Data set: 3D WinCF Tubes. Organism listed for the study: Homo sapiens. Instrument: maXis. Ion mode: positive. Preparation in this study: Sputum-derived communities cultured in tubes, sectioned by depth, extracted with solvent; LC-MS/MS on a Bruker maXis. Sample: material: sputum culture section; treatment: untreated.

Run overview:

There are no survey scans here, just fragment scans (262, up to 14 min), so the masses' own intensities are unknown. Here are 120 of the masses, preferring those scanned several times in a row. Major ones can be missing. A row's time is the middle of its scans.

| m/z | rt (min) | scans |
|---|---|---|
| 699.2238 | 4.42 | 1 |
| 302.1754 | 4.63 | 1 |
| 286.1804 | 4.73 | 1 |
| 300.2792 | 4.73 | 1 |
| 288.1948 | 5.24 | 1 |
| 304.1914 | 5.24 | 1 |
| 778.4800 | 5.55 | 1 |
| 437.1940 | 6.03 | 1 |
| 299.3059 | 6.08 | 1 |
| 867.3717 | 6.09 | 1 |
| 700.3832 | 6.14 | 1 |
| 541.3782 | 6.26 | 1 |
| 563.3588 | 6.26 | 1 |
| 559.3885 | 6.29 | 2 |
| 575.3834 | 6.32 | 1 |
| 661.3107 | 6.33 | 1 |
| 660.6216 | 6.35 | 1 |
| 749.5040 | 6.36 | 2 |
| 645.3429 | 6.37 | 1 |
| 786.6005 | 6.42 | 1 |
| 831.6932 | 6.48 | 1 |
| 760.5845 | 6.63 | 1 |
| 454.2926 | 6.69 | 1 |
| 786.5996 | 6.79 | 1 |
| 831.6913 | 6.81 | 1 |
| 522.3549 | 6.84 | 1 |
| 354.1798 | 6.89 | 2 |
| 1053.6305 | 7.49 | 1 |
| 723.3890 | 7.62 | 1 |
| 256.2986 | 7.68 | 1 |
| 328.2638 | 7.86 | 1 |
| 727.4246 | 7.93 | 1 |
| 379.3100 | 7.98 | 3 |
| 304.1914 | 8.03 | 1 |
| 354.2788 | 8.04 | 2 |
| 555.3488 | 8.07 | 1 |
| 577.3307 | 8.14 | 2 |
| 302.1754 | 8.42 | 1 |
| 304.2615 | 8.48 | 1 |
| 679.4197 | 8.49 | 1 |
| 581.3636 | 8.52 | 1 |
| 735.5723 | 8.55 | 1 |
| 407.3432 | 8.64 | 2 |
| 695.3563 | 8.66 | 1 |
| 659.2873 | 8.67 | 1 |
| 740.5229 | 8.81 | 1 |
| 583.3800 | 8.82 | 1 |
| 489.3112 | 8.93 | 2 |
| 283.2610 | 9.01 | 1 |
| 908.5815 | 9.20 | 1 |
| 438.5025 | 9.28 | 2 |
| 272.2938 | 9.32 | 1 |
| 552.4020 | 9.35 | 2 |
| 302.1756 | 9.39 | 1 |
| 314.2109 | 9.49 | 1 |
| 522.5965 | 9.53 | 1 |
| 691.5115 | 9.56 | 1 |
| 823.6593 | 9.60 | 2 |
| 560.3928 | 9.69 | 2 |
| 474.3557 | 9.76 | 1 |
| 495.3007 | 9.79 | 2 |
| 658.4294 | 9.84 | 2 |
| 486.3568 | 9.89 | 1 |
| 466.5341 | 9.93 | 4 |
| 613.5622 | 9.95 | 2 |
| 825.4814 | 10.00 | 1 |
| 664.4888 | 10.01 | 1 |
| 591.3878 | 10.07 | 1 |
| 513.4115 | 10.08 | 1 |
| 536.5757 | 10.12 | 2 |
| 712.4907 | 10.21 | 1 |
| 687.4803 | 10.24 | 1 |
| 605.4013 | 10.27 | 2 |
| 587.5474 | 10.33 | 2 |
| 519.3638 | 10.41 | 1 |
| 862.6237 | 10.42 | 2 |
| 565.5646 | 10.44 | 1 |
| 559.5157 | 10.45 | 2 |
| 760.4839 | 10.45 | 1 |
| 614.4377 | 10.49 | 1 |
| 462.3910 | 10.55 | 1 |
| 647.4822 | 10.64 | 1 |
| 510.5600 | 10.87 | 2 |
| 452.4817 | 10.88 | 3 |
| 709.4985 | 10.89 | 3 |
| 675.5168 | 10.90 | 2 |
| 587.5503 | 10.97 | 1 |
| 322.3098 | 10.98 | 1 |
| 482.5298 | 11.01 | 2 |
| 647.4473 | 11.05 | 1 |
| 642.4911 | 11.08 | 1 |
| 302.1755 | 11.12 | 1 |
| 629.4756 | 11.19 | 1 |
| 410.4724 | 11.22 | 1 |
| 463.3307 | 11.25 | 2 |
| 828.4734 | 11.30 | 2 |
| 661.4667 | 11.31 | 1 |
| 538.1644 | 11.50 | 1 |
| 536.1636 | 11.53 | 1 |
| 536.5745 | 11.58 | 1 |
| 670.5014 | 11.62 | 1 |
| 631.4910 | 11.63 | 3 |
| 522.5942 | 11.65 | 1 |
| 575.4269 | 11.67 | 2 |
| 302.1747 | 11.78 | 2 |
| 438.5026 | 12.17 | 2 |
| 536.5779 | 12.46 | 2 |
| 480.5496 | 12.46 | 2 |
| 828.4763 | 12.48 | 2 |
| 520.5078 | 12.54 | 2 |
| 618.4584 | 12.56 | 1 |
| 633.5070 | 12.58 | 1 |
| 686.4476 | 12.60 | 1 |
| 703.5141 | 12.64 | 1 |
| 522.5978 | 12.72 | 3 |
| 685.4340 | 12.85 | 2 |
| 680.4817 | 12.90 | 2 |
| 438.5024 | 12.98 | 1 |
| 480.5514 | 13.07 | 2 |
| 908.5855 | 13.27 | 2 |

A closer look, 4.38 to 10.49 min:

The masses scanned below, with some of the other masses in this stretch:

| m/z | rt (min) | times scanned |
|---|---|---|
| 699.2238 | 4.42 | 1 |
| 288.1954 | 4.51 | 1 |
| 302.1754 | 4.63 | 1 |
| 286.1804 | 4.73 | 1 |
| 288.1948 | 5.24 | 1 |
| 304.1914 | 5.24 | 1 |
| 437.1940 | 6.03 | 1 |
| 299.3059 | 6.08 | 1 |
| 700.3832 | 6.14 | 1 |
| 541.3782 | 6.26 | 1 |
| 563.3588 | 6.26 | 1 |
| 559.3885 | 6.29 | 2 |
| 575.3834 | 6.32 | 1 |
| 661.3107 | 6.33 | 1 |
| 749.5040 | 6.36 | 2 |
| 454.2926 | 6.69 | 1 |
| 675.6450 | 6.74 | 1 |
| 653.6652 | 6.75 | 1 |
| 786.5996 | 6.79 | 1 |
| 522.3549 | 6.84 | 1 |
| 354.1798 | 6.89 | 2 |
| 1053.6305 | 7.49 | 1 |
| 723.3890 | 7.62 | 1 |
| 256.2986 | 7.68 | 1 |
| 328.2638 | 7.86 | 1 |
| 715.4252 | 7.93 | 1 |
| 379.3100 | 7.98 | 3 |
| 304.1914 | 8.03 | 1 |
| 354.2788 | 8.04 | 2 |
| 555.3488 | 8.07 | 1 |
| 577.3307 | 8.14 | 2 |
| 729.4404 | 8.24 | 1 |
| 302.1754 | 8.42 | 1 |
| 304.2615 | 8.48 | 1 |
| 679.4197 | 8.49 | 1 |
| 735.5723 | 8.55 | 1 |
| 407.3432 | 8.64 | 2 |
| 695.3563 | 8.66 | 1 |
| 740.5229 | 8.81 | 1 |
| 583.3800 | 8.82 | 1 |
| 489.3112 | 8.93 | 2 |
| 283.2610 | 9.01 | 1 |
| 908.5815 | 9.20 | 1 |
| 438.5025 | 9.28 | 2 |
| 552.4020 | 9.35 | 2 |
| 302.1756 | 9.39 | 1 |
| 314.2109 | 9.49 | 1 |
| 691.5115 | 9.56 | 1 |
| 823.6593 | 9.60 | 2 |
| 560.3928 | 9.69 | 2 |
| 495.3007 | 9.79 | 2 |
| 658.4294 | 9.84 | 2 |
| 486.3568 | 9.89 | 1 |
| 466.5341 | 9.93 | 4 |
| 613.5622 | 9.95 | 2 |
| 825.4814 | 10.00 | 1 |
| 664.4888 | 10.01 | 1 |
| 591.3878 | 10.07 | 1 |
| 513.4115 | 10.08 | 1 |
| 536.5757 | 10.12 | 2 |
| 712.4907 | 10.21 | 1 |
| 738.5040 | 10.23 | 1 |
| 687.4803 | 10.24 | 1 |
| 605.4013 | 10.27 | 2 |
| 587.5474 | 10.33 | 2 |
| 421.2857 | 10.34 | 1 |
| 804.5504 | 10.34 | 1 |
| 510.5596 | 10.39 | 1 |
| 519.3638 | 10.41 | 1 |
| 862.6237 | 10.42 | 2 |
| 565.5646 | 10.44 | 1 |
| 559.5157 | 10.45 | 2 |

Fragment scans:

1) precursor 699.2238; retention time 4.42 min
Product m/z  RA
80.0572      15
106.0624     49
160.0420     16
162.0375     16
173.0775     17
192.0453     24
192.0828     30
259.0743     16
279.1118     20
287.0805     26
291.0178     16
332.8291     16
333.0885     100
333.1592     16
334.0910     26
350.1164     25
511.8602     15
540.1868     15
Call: Likely CC1(C)SC(C(NC(=O)C(N)c2ccccc2)C(=O)NC(C(=O)NC2C(=O)N3C2SC(C)(C)C3C(=O)O)c2ccccc2)NC1C(=O)O or a close isomer (C32H38N6O8S2, [M+H]+). Confidence 0.71.
Peaks:
  160.0420 C6H10NO2S+
  162.0375 C9H8NS+
  192.0828 C11H14NS+

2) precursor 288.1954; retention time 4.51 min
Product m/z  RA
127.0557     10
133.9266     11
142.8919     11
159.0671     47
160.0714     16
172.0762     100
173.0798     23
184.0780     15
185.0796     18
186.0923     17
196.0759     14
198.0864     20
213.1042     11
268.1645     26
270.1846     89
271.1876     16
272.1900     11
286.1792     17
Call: Composition C18H26NO2+; not identified further. Confidence 0.92.
Peaks:
  172.0762 C11H10NO+ loss of C7H16O
  186.0923 C12H12NO+ loss of C6H14O
  270.1846 C18H24NO+ loss of H2O

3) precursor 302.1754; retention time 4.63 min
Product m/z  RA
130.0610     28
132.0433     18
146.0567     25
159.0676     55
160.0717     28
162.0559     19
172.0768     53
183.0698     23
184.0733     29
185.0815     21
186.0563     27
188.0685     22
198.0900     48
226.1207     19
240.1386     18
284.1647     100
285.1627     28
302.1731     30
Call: Composition C18H24NO3+; not identified further.

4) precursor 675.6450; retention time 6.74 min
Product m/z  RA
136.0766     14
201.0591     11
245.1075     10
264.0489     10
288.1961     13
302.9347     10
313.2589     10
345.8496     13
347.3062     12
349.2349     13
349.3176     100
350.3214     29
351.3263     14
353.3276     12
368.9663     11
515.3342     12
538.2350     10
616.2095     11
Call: Best ion formula, uncertain: C40H84N4NaO2+. Another ion of the same compound would help confirm this. Confidence 0.71.
Peaks:
  136.0766 C8H10NO+
  347.3062 C22H39N2O+
  353.3276 C20H41N4O+

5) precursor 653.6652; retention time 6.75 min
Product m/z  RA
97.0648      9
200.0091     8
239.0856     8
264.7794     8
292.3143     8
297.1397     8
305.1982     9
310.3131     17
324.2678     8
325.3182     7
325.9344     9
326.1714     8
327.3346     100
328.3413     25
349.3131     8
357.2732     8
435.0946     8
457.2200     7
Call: Best ion formula, uncertain: C40H85N4O2+. This scan alone may not settle the call. Confidence 0.85.
Peaks:
  97.0648 C6H9O+
  325.3182 C20H41N2O+
  327.3346 C20H43N2O+

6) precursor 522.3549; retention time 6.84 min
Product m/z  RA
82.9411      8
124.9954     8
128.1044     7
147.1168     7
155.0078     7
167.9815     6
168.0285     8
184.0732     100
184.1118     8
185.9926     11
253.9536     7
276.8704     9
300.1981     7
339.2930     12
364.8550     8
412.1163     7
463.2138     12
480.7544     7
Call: Composition C26H53NO7P+; not identified further. Confidence 0.96. Likely class: Glycerophospholipids.
Peaks:
  147.1168 C11H15+
  168.0285 C7H6NO4+
  184.0732 C5H15NO4P+
  184.1118 C13H14N+

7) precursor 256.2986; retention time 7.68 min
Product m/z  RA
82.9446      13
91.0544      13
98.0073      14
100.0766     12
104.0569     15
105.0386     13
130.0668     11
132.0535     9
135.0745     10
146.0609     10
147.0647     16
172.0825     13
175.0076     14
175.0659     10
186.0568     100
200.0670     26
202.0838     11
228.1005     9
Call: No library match. No confident formula.

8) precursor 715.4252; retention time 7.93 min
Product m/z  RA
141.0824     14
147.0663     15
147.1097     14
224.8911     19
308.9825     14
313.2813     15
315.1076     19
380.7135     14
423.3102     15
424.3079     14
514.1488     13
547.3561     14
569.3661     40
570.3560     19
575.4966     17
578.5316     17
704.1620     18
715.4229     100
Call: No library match. No confident formula. Mass differences fit C6H10O4 to 569.3661.

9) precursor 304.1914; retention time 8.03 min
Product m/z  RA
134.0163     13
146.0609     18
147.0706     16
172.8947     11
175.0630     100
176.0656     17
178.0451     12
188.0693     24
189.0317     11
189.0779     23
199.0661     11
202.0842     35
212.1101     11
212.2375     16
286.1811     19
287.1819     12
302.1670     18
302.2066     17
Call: Composition C18H26NO3+; not identified further. Confidence 0.96.
Peaks:
  146.0609 C9H8NO+ loss of C9H18O2
  188.0693 C11H10NO2+ loss of C7H16O
  202.0842 C12H12NO2+ loss of C6H14O
  286.1811 C18H24NO2+ loss of H2O

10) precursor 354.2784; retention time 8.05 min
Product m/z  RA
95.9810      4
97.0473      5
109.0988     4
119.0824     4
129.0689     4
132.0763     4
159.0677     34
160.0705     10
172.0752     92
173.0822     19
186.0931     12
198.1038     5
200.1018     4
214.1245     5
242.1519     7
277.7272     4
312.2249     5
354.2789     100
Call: Best ion formula, uncertain: C24H36NO+. This scan alone may not settle the call. Confidence 0.70.
Peaks:
  129.0689 C10H9+
  172.0752 C11H10NO+ loss of C13H26
  242.1519 C16H20NO+ loss of C8H16
  354.2789 precursor

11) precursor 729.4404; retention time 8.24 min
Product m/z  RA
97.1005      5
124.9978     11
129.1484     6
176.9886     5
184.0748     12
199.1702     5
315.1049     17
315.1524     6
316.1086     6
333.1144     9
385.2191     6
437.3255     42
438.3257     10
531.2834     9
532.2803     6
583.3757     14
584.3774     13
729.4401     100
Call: Best ion formula, uncertain: C36H66NaO13+. Another ion of the same compound would help confirm this. Confidence 0.72.
Peaks:
  97.1005 C7H13+
  199.1702 C12H23O2+
  583.3757 C30H56NaO9+ loss of C6H10O4
  729.4401 precursor

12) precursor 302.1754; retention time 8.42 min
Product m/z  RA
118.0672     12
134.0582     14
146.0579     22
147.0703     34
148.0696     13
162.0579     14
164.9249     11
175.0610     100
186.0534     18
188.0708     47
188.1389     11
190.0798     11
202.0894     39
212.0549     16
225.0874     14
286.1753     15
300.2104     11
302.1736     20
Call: Composition C18H24NO3+; not identified further.

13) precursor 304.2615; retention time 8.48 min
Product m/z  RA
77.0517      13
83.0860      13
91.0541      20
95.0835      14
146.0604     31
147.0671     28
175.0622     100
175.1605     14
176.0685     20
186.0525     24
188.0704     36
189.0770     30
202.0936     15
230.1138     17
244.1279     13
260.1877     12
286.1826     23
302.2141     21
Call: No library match. No confident formula. By mass alone: 91.0541 C7H7+, 83.0860 C6H11+. Commonly read as 91.0541 (benzyl or tropylium), though other structures fit.

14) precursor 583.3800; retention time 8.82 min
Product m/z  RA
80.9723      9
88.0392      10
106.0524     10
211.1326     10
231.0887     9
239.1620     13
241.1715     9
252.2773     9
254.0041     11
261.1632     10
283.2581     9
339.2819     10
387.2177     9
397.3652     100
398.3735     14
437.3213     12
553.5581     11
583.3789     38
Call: Tentatively the lipid LPS 22:0 (C28H56NO9P, [M+H]+). The selected precursor is its M+1 isotope peak. Confidence 0.66.

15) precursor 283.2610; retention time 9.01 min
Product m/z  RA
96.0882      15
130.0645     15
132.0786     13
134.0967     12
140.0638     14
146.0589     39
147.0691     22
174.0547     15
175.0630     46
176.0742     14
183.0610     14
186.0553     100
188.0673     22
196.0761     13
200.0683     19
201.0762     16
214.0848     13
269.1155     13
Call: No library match. No confident formula.

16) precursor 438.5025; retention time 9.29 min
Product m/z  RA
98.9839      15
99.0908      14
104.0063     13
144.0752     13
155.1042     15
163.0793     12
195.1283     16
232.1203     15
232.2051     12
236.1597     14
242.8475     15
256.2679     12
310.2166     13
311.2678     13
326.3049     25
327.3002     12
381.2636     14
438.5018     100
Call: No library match. No confident formula. By mass alone: 144.0752 C5H10N3O2+, 99.0908 C5H11N2+.

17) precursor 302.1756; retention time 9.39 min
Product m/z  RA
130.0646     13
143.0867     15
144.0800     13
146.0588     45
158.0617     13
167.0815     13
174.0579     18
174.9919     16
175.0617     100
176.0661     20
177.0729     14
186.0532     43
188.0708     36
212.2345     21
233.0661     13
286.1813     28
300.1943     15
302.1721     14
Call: Composition C18H24NO3+; not identified further. Confidence 0.98.
Peaks:
  130.0646 C9H8N+ loss of C9H16O3
  144.0800 C10H10N+ loss of C8H14O3
  146.0588 C9H8NO+ loss of C9H16O2
  186.0532 C11H8NO2+ loss of C7H16O
  188.0708 C11H10NO2+ loss of C7H14O
  302.1721 precursor

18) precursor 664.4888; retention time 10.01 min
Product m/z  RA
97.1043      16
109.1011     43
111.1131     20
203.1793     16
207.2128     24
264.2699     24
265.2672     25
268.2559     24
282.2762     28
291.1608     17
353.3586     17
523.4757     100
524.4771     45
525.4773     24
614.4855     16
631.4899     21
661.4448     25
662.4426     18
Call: Best ion formula, uncertain: C35H71NO8P+.

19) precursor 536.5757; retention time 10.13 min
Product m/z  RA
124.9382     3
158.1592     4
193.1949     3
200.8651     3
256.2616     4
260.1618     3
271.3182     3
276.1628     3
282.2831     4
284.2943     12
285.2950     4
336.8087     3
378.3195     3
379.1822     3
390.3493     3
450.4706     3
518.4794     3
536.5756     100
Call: Best ion formula, uncertain: C36H74NO+. This scan alone may not settle the call.

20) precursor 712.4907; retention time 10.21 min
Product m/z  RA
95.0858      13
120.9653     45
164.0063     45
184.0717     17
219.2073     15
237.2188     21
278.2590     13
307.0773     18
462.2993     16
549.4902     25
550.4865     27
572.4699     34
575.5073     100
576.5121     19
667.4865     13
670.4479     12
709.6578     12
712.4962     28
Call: Best ion formula, uncertain: C39H71NO8P+. This scan alone may not settle the call.

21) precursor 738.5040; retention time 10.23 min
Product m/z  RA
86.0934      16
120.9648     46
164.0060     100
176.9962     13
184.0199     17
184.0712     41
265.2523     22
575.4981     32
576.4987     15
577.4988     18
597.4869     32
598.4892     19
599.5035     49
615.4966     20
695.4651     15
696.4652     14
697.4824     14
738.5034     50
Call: Best ion formula, uncertain: C39H74NNaO8P+. Confidence 0.57. Likely class: Glycerophospholipids.
Peaks:
  184.0199 C5H7NNaO5+
  265.2523 C18H33O+
  615.4966 C37H68NaO5+ loss of C2H6NO3P
  695.4651 C37H69NaO8P+ loss of C2H5N
  697.4824 C39H70O8P+
  738.5034 precursor

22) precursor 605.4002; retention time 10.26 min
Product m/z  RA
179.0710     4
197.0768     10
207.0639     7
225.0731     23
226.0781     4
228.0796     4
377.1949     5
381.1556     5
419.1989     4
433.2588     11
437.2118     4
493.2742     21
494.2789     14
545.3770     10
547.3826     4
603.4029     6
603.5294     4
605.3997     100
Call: Likely formula C33H58O8 ([M+Na]+, ion C33H58NaO8+). This scan alone may not settle the call. Confidence 0.73.
Peaks:
  179.0710 C10H11O3+
  197.0768 C8H14NaO4+
  207.0639 C11H11O4+
  377.1949 C19H30NaO6+
  419.1989 C21H32NaO7+ loss of C12H26O
  437.2118 C21H34NaO8+ loss of C12H24
  493.2742 C25H42NaO8+ loss of C8H16
  545.3770 C31H54NaO6+ loss of C2H4O2
  605.3997 precursor

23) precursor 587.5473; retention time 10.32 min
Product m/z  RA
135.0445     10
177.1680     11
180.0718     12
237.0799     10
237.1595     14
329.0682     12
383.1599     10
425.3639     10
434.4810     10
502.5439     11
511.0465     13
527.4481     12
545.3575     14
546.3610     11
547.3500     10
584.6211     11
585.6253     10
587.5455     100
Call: Composition C36H72N2NaO2+; not identified further. Another ion of the same compound would help confirm this.

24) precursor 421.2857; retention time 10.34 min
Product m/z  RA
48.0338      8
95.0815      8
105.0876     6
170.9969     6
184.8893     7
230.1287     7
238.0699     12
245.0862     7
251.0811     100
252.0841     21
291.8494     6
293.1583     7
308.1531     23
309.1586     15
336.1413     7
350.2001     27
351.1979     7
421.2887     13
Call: Likely formula C27H36N2O2 ([M+H]+, ion C27H37N2O2+). Confidence 0.81. Likely class: Anthracenes.
Peaks:
  251.0811 C15H11N2O2+ loss of C12H26
  309.1586 C19H21N2O2+ loss of C8H16
Candidates for C27H36N2O2 [M+H]+, with the chance of each:
  1-(2-ethylhexylamino)-4-(pentylamino)anthracene-9,10-dione, CCCCCNc1ccc(NCC(CC)CCCC)c2c1C(=O)c1ccccc1C2=O (0.45)
  CCCCC(CC)CNc1ccc(NCCC(C)C)c2c1C(=O)c1ccccc1C2=O (0.20)
  not listed (0.35)

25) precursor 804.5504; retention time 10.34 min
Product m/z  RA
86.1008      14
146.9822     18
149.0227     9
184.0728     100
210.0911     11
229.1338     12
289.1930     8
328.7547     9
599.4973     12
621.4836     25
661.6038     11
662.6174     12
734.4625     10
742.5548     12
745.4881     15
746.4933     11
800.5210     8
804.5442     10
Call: Likely formula C46H80NO9P ([M+H-H2O]+, ion C46H79NO8P+). Confidence 0.74. Likely class: Glycerophospholipids.
Peaks:
  149.0227 C8H5O3+
  184.0728 C5H15NO4P+
  210.0911 C14H12NO+
  804.5442 precursor

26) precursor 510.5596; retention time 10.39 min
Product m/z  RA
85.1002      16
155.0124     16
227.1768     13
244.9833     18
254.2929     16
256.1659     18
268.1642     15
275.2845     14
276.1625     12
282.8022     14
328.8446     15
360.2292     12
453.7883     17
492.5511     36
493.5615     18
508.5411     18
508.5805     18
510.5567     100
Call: Best ion formula, uncertain: C34H72NO+. Much of the strong signal is not assigned to this ion.

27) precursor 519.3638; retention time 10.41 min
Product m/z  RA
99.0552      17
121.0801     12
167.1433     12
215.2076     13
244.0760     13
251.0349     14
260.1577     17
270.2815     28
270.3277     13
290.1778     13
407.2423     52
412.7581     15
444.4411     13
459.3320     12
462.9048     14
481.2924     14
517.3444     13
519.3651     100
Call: Best ion formula, uncertain: C29H52NaO6+. This scan alone may not settle the call.

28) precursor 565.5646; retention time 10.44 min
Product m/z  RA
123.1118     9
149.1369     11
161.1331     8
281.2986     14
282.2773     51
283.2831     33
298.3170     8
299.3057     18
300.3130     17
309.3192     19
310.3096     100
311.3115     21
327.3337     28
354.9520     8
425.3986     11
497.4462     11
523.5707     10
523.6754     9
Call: [M+H]+ of C36H72N2O2; a weak lead is N-[2-(hexadecanoylamino)ethyl]octadecanamide, CCCCCCCCCCCCCCCCCC(=O)NCCNC(=O)CCCCCCCCCCCCCCC or something close to it. This scan alone may not settle the call. Confidence 0.69.
Peaks:
  161.1331 C12H17+
  282.2773 C18H36NO+
  299.3057 C18H39N2O+
  310.3096 C20H40NO+
  327.3337 C20H43N2O+

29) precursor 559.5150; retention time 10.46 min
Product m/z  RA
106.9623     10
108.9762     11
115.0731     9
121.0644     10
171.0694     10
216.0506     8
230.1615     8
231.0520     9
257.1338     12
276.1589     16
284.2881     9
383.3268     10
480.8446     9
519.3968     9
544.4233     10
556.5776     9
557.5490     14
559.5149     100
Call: Best ion formula, uncertain: C34H68N2NaO2+. Another ion of the same compound would help confirm this.

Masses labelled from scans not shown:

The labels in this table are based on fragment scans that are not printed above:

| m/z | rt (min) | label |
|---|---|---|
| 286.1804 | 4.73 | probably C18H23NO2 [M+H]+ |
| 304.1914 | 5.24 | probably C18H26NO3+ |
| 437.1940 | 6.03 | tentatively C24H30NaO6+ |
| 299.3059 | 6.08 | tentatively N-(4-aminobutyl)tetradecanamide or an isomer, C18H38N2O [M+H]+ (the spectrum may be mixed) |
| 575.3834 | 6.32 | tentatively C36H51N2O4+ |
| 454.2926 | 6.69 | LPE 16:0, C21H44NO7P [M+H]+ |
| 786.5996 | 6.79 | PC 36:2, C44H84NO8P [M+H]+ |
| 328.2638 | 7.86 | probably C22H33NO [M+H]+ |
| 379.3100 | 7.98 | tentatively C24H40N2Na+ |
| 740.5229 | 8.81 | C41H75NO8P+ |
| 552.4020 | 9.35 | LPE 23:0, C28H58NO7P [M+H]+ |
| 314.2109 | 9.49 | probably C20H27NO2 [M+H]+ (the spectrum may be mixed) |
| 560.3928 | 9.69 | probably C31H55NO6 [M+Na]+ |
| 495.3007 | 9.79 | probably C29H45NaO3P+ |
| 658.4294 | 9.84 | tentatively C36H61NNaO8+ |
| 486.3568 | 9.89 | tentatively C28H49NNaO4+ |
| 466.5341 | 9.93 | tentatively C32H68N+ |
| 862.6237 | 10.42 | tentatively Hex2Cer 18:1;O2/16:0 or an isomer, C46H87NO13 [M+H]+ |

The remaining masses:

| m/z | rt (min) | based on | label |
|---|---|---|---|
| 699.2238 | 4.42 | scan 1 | likely CC1(C)SC(C(NC(=O)C(N)c2ccccc2)C(=O)NC(C(=O)NC2C(=O)N3C2SC(C)(C)C3C(=O)O)c2ccccc2)NC1C(=O)O or an isomer, C32H38N6O8S2 [M+H]+ |
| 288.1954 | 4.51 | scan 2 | C18H26NO2+ |
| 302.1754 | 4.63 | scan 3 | probably C18H24NO3+ |
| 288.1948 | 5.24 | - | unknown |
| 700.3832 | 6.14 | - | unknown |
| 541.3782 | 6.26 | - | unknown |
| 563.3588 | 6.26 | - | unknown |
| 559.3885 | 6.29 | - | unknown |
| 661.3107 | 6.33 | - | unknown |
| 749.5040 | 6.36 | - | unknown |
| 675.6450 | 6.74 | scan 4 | tentatively C40H84N4NaO2+ |
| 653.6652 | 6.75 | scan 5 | tentatively C40H85N4O2+ |
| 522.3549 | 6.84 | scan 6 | C26H53NO7P+ |
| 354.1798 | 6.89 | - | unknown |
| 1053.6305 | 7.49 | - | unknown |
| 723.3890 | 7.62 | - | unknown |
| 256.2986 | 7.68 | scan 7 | unknown |
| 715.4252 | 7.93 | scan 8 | unknown |
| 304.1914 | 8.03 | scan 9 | C18H26NO3+ |
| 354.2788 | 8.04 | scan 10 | tentatively C24H36NO+ |
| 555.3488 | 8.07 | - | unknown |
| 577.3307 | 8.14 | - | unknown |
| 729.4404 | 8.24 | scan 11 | tentatively C36H66NaO13+ |
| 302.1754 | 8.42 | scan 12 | probably C18H24NO3+ |
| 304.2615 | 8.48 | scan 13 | unknown |
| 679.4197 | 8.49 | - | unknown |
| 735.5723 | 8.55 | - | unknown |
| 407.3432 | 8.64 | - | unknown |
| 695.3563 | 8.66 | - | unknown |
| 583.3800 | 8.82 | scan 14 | perhaps an isotope peak of C28H57NO9P+ |
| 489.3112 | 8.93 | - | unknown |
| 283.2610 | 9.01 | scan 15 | unknown |
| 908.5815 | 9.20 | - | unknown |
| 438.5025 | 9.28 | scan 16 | unknown |
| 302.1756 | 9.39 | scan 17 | C18H24NO3+ |
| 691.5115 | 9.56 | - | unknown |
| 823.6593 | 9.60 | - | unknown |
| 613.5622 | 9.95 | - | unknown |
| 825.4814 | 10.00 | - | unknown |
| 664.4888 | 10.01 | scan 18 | tentatively C35H71NO8P+ |
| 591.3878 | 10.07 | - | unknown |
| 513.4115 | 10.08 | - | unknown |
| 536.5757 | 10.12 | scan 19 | tentatively C36H74NO+ |
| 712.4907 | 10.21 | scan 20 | tentatively C39H71NO8P+ |
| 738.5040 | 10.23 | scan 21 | tentatively C39H74NNaO8P+ |
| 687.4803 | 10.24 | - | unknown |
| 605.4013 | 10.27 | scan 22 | probably C33H58O8 [M+Na]+ |
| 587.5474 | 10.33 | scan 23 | probably C36H72N2NaO2+ |
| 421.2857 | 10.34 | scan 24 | probably C27H36N2O2 [M+H]+ |
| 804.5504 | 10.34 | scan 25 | probably C46H80NO9P [M+H-H2O]+ |
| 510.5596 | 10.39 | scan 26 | tentatively C34H72NO+ (the spectrum may be mixed) |
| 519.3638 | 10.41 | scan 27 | tentatively C29H52NaO6+ |
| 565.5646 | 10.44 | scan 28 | tentatively N-[2-(hexadecanoylamino)ethyl]octadecanamide or an isomer, C36H72N2O2 [M+H]+, usually a lab contaminant |
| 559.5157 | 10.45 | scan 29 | tentatively C34H68N2NaO2+ |